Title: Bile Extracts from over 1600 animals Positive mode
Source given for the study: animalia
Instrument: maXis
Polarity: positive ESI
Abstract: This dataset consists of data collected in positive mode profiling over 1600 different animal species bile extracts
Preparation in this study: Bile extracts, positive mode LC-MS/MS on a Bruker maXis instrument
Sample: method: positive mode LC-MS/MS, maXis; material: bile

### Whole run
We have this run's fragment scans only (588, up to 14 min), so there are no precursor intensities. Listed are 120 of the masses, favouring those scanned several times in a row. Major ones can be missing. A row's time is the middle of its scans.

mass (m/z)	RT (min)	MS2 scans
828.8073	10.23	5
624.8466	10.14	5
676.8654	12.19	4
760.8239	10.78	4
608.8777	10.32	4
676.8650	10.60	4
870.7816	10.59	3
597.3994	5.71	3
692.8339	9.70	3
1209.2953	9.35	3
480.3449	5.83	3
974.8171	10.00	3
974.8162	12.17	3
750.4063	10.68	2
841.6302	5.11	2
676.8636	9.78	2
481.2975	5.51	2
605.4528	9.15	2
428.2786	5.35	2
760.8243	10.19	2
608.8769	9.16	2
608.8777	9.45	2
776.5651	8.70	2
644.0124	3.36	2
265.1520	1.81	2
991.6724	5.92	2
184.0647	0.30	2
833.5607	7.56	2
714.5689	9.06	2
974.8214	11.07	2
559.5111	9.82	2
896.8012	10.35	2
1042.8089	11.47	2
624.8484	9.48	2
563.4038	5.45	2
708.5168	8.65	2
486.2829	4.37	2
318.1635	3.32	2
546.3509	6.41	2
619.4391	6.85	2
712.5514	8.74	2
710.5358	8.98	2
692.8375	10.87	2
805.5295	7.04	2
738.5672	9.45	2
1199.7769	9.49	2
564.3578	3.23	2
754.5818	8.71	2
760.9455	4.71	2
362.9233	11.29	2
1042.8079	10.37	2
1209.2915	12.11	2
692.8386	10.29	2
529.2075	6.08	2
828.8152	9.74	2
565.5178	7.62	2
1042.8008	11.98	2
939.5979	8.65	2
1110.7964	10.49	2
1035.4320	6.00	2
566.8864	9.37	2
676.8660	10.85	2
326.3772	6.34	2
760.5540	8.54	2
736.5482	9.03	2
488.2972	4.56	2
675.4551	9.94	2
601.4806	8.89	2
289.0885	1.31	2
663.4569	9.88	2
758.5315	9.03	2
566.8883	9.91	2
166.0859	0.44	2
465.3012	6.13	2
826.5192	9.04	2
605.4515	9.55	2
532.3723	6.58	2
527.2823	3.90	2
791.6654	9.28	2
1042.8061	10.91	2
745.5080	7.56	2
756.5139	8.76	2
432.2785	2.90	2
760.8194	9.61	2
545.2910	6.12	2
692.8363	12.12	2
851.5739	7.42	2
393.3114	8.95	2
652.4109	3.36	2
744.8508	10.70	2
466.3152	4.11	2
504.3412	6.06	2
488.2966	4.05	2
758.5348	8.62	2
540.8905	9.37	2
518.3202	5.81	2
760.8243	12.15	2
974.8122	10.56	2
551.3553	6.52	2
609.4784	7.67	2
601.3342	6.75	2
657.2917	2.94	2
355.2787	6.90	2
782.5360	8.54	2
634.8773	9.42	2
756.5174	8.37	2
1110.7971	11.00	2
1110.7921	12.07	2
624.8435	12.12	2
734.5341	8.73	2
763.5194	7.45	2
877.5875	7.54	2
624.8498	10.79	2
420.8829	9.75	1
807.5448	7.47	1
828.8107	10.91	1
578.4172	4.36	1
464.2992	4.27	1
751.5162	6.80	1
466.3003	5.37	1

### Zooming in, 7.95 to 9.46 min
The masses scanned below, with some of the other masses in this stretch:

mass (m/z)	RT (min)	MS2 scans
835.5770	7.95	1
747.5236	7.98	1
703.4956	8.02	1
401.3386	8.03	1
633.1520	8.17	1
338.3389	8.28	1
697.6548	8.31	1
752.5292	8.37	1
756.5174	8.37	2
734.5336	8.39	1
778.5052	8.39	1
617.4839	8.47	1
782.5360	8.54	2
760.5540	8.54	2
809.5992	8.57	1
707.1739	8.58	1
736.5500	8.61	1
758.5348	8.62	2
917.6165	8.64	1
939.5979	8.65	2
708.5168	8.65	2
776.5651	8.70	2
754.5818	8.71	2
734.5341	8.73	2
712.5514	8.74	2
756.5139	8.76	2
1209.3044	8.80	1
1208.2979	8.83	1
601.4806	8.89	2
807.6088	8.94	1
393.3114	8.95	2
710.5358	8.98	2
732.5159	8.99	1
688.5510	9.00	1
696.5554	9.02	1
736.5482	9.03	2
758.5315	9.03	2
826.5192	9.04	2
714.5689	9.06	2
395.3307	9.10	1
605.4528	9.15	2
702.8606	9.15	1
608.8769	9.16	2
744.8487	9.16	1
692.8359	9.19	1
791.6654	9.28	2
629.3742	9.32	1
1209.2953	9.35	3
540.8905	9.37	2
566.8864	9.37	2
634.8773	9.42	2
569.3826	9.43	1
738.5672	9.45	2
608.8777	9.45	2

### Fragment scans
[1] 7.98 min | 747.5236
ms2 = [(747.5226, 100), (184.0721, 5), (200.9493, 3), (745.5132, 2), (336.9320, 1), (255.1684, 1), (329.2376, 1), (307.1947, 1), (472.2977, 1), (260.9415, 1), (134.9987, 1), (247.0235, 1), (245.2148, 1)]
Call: Ion formula probably C39H76N2O9P+.
Annotated peaks: m/z 747.5226 precursor; m/z 255.1684 C13H23N2O3+; m/z 247.0235 C12H7O6+; m/z 184.0721 C5H15NO4P+

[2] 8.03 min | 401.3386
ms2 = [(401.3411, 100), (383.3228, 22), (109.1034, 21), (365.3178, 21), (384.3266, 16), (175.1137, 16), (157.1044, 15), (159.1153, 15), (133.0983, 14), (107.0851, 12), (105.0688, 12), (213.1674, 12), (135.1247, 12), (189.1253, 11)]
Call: Composition C27H45O2+; not identified further.

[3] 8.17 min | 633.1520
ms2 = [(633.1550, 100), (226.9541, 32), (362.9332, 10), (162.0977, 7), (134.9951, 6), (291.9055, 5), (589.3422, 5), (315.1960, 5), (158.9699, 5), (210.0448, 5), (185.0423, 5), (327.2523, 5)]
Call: Reads as siloxane background ion. This scan alone may not settle the call.

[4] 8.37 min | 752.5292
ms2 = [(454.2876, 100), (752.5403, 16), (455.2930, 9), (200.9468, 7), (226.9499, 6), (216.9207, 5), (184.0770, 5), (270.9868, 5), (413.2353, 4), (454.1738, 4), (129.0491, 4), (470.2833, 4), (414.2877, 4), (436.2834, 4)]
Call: Ion formula probably C41H80KNO6P+. Another ion of the same compound would help confirm this.
Annotated peaks: m/z 752.5403 precursor; m/z 226.9499 C6H5KO5P+

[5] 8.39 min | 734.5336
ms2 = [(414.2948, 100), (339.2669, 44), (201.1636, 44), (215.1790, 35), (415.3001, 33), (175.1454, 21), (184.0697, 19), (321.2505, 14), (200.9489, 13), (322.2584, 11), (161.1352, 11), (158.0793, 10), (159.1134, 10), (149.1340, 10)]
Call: Ion formula probably C46H72NO6+.
Structure candidates for C46H71NO6 [M+H]+, most likely first: CCC=CCC=CCC=CCC=CCC=CCCCC(=O)OC1CCC2(C)C(CCC3C2CC(O)C2(C)C(C(C)CCC(=O)NCC(=O)O)CCC32)C1, p=34%; other, p=66%
Annotated peaks: m/z 339.2669 C24H35O+; m/z 322.2584 C16H36NO5+; m/z 215.1790 C16H23+; m/z 201.1636 C15H21+; m/z 158.0793 C7H12NO3+

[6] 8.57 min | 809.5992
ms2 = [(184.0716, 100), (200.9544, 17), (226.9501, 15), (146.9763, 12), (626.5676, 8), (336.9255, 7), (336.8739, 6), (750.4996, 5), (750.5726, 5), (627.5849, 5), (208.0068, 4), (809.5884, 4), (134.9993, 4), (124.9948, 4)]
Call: Probably PC 34:1;O2, C42H82NO10P, as [M+NH4]+.
Annotated peaks: m/z 184.0716 C5H15NO4P+

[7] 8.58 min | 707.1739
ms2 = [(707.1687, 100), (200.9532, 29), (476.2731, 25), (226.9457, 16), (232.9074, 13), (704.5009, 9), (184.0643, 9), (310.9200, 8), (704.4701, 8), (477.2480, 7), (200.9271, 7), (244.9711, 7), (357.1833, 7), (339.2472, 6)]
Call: Reads as siloxane background ion. This scan alone may not settle the call.

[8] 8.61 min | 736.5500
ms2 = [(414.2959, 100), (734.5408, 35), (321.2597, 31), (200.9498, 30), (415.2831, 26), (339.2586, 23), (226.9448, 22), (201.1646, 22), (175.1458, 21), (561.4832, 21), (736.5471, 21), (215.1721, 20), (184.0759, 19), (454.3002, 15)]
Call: C46H74NO6+; most likely C46H73NO6 as [M+H]+. No structure assigned. This scan alone may not settle the call.
Structure candidates for C46H73NO6 [M+H]+, most likely first: CCC=CCC=CCC=CCC=CCCCCCCC(=O)OC1CCC2(C)C(CCC3C2CC(O)C2(C)C(C(C)CCC(=O)NCC(=O)O)CCC32)C1, p=43%; CCC=CCC=CCC=CCC=CCCCCCCC(=O)OC1CCC2(C)C(C1)CC(O)C1C2CCC2(C)C(C(C)CCC(=O)NCC(=O)O)CCC12 (in silico), p=3%; other, p=54%
Annotated peaks: m/z 561.4832 C36H65O4+; m/z 415.2831 C26H39O4+; m/z 321.2597 C24H33+; m/z 201.1646 C15H21+; m/z 184.0759 C12H10NO+

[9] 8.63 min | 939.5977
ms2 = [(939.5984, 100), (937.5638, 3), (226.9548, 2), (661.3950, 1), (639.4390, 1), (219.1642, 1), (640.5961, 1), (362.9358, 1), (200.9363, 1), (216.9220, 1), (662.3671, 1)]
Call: Ion formula probably C51H88O13P+. This scan alone may not settle the call.

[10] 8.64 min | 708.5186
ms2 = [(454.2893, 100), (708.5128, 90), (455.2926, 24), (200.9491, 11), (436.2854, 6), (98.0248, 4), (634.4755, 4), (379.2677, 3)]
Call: Tentatively CCCCCCC=CCCCCCCCC(=O)OC1CCC2(C)C(CCC3C2CC(O)C2(C)C(C(C)CCC(=O)NCC(=O)O)CCC32)C1 or a related isomer (C42H71NO6, [M+Na]+).
Annotated peaks: m/z 708.5128 precursor; m/z 454.2893 C26H41NNaO4+; m/z 436.2854 C26H39NNaO3+; m/z 98.0248 C4H4NO2+

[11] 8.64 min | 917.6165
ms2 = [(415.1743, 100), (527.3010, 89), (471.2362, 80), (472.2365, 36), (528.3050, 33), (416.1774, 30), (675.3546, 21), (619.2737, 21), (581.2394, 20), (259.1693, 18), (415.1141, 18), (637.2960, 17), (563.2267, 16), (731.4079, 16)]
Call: [M+H]+ of C56H84O10; best candidate, uncertain: CC(C)(C)c1cc(CCC(=O)OCC(CO)(COC(=O)CCc2cc(C(C)(C)C)c(O)c(C(C)(C)C)c2)COC(=O)CCc2cc(C(C)(C)C)c(O)c(C(C)(C)C)c2)cc(C(C)(C)C)c1O. This scan alone may not settle the call.
Structure candidates for C56H84O10 [M+H]+, most likely first: CC(C)(C)c1cc(CCC(=O)OCC(CO)(COC(=O)CCc2cc(C(C)(C)C)c(O)c(C(C)(C)C)c2)COC(=O)CCc2cc(C(C)(C)C)c(O)c(C(C)(C)C)c2)cc(C(C)(C)C)c1O, p=64%; other, p=36%
Annotated peaks: m/z 731.4079 C44H59O9+; m/z 675.3546 C40H51O9+; m/z 637.2960 C36H45O10+; m/z 581.2394 C32H37O10+; m/z 563.2267 C32H35O9+; m/z 527.3010 C31H43O7+; m/z 471.2362 C27H35O7+; m/z 415.1743 C23H27O7+; m/z 259.1693 C17H23O2+

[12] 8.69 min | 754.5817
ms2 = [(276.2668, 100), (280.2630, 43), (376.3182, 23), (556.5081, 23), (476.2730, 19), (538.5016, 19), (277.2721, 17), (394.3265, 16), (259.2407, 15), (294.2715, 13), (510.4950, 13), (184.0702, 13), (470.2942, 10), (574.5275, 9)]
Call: C43H80NO9+; most likely C43H79NO9 as [M+H]+. No structure assigned.
Annotated peaks: m/z 556.5081 C37H66NO2+; m/z 376.3182 C24H42NO2+; m/z 280.2630 C18H34NO+; m/z 276.2668 C19H34N+; m/z 259.2407 C19H31+

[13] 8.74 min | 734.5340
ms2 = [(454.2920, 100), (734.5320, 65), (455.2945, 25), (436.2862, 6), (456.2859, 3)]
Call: Tentatively CCCCCC=CCC=CCCCCCCCC(=O)OC1CCC2(C)C(CCC3C2CC(O)C2(C)C(C(C)CCC(=O)NCC(=O)O)CCC32)C1 or a related isomer (C44H73NO6, [M+Na]+). Likely class: Steroids and steroid derivatives.
Annotated peaks: m/z 734.5320 precursor; m/z 436.2862 C28H38NO3+

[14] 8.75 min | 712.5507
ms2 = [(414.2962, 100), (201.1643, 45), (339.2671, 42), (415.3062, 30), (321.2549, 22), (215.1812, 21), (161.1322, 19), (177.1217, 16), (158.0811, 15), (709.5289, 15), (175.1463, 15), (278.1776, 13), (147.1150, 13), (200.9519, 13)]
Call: Elutes with scan 13, and together they fit one molecule, C44H73NO6, as [M+Na]+ there and [M+H]+ here. So this ion is probably C44H74NO6+.
Annotated peaks: m/z 415.3062 C23H43O6+; m/z 339.2671 C24H35O+; m/z 321.2549 C24H33+; m/z 201.1643 C15H21+; m/z 175.1463 C13H19+; m/z 161.1322 C12H17+; m/z 158.0811 C7H12NO3+; m/z 147.1150 C11H15+

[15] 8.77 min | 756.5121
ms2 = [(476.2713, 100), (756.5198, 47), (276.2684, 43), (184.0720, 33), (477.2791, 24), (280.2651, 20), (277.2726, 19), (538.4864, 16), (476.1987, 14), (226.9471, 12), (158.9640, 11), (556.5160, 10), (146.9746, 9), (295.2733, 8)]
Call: Appears at about the same time as scan 13, and the two masses fit one molecule, C44H73NO6, as [M+Na]+ there and [M+2Na-H]+ here. Going by this scan only: Ion formula probably C41H75NO9P+. This scan alone may not settle the call.

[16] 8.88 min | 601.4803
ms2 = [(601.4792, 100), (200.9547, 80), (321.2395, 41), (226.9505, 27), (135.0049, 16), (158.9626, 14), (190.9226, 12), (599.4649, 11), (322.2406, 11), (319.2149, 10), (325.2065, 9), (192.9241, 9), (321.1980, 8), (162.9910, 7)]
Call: Ion formula probably C36H66NaO5+. This scan alone may not settle the call.

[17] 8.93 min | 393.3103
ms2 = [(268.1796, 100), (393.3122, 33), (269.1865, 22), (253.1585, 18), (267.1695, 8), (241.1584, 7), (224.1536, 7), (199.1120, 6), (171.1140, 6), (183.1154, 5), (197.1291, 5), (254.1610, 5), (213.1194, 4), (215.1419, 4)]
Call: Formula C23H40N2O3 ([M+H]+), rings plus double bonds: 5. No structure assigned.
Annotated peaks: m/z 393.3122 precursor; m/z 269.1865 C14H25N2O3+; m/z 267.1695 C14H23N2O3+; m/z 215.1419 C15H19O+; m/z 199.1120 C14H15O+; m/z 197.1291 C10H17N2O2+; m/z 183.1154 C14H15+; m/z 171.1140 C8H15N2O2+

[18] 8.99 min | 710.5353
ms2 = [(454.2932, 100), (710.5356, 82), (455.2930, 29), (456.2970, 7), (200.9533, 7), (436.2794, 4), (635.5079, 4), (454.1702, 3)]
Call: C42H73NNaO6+; most likely C42H73NO6 as [M+Na]+. No structure assigned. Likely class: Steroids and steroid derivatives. This scan alone may not settle the call.
Structure candidates for C42H73NO6 [M+Na]+, most likely first: CCCCCCCCCCCCCCCC(=O)OC1CCC2(C)C(CCC3C2CC(O)C2(C)C(C(C)CCC(=O)NCC(=O)O)CCC32)C1, p=29%; CCCCCCCCCCCCCCCC(=O)OC1CCC2(C)C(C1)CC(O)C1C2CCC2(C)C(C(C)CCC(=O)NCC(=O)O)CCC12 (in silico), p=8%; CCCCCCCCCCCCCCCC(=O)OC1CC2CC(O)CCC2(C)C2CCC3(C)C(C(C)CCC(=O)NCC(=O)O)CCC3C12 (in silico), p=3%; other, p=60%
Annotated peaks: m/z 710.5356 precursor; m/z 454.2932 C26H41NNaO4+

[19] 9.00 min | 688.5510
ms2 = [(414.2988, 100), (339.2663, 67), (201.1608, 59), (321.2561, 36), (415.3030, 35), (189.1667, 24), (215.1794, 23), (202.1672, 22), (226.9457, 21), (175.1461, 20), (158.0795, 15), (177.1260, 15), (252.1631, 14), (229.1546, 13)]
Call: Elutes with scan 18, and together they fit one molecule, C42H73NO6, as [M+Na]+ there and [M+H]+ here. The ion is then C42H74NO6+.
Structure candidates for C42H73NO6 [M+H]+, most likely first: CCCCCCCCCCCCCCCC(=O)OC1CCC2(C)C(C1)CC(O)C1C2CCC2(C)C(C(C)CCC(=O)NCC(=O)O)CCC12 (in silico), p=14%; CCCCCCCCCCCCCCCC(=O)OC1CC2CC(O)CCC2(C)C2CCC3(C)C(C(C)CCC(=O)NCC(=O)O)CCC3C12 (in silico), p=7%; CCCCCCCCCCCCCCCC(=O)OC1CCC2(C)C(CCC3C2CC(O)C2(C)C(C(C)CCC(=O)NCC(=O)O)CCC32)C1, p=6%; other, p=73%
Annotated peaks: m/z 414.2988 C26H40NO3+; m/z 339.2663 C24H35O+; m/z 321.2561 C24H33+; m/z 215.1794 C16H23+; m/z 177.1260 C12H17O+; m/z 158.0795 C7H12NO3+

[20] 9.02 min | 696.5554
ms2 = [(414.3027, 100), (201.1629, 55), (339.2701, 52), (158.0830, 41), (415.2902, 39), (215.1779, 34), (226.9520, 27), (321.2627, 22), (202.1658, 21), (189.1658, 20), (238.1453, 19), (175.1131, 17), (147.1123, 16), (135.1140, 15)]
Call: Ion formula probably C44H74NO5+. Another ion of the same compound would help confirm this.
Annotated peaks: m/z 414.3027 C26H40NO3+; m/z 339.2701 C24H35O+; m/z 321.2627 C17H37O5+; m/z 238.1453 C13H20NO3+; m/z 215.1779 C16H23+; m/z 201.1629 C15H21+

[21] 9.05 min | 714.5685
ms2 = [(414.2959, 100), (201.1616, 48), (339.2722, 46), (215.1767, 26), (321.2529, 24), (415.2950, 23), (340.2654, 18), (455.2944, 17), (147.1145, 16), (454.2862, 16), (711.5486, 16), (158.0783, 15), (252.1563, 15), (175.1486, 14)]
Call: Ion formula probably C44H76NO6+. This scan alone may not settle the call.
Annotated peaks: m/z 340.2654 C23H34NO+; m/z 201.1616 C15H21+; m/z 175.1486 C13H19+

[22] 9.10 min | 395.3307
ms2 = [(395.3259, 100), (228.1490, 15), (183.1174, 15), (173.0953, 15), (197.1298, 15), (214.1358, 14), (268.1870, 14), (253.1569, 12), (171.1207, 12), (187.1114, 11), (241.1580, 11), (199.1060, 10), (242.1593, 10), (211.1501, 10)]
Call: Composition C28H43O+; not identified further. This scan alone may not settle the call.

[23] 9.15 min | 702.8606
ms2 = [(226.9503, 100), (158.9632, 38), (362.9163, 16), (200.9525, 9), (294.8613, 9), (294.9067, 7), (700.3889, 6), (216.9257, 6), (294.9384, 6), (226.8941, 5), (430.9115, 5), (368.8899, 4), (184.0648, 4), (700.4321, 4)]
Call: Reads as salt cluster ion.

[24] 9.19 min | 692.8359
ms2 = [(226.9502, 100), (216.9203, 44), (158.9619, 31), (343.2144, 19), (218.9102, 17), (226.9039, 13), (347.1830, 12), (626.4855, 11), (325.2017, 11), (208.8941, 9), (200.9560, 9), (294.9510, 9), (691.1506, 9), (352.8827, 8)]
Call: Reads as inorganic or metal-containing ion. This scan alone may not settle the call.

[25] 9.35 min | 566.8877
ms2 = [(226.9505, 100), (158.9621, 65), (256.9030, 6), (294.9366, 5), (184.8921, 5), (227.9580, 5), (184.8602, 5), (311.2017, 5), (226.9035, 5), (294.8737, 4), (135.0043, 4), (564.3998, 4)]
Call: Reads as salt cluster ion.

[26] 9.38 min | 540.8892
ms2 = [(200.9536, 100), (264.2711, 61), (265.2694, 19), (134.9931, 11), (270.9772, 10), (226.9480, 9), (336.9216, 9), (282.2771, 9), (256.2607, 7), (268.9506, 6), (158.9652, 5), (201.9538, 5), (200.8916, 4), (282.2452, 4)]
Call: Reads as inorganic or metal-containing ion. This scan alone may not settle the call.

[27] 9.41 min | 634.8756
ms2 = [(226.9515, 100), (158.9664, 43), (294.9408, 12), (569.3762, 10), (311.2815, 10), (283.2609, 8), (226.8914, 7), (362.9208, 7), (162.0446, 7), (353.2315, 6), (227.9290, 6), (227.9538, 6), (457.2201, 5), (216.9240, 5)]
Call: Reads as salt cluster ion.

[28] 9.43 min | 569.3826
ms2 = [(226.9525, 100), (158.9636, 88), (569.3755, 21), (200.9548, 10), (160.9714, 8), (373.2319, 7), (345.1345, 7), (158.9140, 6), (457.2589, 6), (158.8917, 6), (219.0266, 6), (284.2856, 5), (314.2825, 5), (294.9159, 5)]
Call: Ion formula probably C33H54NaO6+. Another ion of the same compound would help confirm this. Some main peaks are unassigned, so the spectrum may be mixed.

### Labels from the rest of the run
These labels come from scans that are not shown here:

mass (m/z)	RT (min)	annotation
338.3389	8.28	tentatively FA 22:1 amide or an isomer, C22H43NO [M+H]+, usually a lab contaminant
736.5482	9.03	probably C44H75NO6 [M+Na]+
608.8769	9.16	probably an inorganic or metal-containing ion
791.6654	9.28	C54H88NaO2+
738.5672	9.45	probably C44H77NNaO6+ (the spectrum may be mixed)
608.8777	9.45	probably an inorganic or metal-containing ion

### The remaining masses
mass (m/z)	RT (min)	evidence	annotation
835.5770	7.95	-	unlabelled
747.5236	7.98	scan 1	tentatively C39H76N2O9P+
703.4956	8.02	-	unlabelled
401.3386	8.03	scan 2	probably C27H45O2+
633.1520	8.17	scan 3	probably a siloxane background ion
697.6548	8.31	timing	probably [2M+Na]+ of the molecule that gives 338.3389 (tentatively FA 22:1 amide or an isomer), usually a lab contaminant
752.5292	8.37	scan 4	tentatively C41H80KNO6P+
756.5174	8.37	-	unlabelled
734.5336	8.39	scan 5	tentatively C46H72NO6+
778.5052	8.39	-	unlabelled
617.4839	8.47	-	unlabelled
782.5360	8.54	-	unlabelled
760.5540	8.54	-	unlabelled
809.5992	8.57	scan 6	likely PC 34:1;O2, C42H82NO10P [M+NH4]+
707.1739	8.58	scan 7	probably a siloxane background ion
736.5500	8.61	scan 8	probably C46H73NO6 [M+H]+
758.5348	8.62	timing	probably [M+Na]+ of the molecule that gives 736.5500 (C46H73NO6)
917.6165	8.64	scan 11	tentatively CC(C)(C)c1cc(CCC(=O)OCC(CO)(COC(=O)CCc2cc(C(C)(C)C)c(O)c(C(C)(C)C)c2)COC(=O)CCc2cc(C(C)(C)C)c(O)c(C(C)(C)C)c2)cc(C(C)(C)C)c1O, C56H84O10 [M+H]+, usually a lab contaminant
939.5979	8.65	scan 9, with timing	tentatively C51H88O13P+, though it may just be [M+Na]+ of the molecule that gives 917.6165 (C56H84O10), usually a lab contaminant
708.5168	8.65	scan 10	tentatively CCCCCCC=CCCCCCCCC(=O)OC1CCC2(C)C(CCC3C2CC(O)C2(C)C(C(C)CCC(=O)NCC(=O)O)CCC32)C1 or an isomer, C42H71NO6 [M+Na]+
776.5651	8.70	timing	probably [M+Na]+ of the molecule that gives 754.5818 (C43H79NO9)
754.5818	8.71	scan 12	probably C43H79NO9 [M+H]+
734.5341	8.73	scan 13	tentatively CCCCCC=CCC=CCCCCCCCC(=O)OC1CCC2(C)C(CCC3C2CC(O)C2(C)C(C(C)CCC(=O)NCC(=O)O)CCC32)C1 or an isomer, C44H73NO6 [M+Na]+
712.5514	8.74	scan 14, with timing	probably [M+H]+ of the molecule that gives 734.5341 (C44H73NO6)
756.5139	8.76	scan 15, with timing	tentatively C41H75NO9P+, though it may just be [M+2Na-H]+ of the molecule that gives 734.5341 (C44H73NO6)
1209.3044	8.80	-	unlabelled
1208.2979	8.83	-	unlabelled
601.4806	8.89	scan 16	tentatively C36H66NaO5+
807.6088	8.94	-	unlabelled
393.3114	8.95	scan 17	probably C23H40N2O3 [M+H]+
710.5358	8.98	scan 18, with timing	probably [M+Na]+ of the molecule that gives 688.5510 (C42H73NO6)
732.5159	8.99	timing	probably [M+2Na-H]+ of the molecule that gives 688.5510 (C42H73NO6)
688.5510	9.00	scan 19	probably C42H73NO6 [M+H]+
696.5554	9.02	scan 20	tentatively C44H74NO5+
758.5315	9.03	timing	probably [M+2Na-H]+ of the molecule that gives 736.5482 (C44H75NO6)
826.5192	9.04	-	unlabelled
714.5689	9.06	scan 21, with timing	probably [M+H]+ of the molecule that gives 736.5482 (C44H75NO6)
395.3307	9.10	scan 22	probably C28H43O+
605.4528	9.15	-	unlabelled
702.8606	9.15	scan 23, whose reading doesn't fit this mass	unlabelled
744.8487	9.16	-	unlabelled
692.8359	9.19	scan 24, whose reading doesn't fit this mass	unlabelled
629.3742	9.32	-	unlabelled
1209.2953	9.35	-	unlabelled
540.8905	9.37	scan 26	probably an inorganic or metal-containing ion
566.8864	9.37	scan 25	probably a salt cluster ion
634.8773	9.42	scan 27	probably a salt cluster ion
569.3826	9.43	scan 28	tentatively C33H54NaO6+ (the spectrum may be mixed)

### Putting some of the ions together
- At 8.28 min, 2 masses probably come from one molecule, tentatively FA 22:1 amide or an isomer (C22H43NO), usually a lab contaminant: 338.3389 [M+H]+ and 697.6548 [2M+Na]+.
- At 8.61 min, 2 masses probably come from one molecule, C46H73NO6: 736.5500 [M+H]+ and 758.5348 [M+Na]+.
- At 8.71 min, 2 masses probably come from one molecule, C43H79NO9: 754.5818 [M+H]+ and 776.5651 [M+Na]+.
- At 8.73 min, 2 masses probably come from one molecule, tentatively CCCCCC=CCC=CCCCCCCCC(=O)OC1CCC2(C)C(CCC3C2CC(O)C2(C)C(C(C)CCC(=O)NCC(=O)O)CCC32)C1 or an isomer (C44H73NO6): 734.5341 [M+Na]+ and 712.5514 [M+H]+.
- At 9.00 min, 3 masses probably come from one molecule, C42H73NO6: 688.5510 [M+H]+, 710.5358 [M+Na]+ and 732.5159 [M+2Na-H]+.
- At 9.03 min, 3 masses probably come from one molecule, C44H75NO6: 736.5482 [M+Na]+, 714.5689 [M+H]+ and 758.5315 [M+2Na-H]+.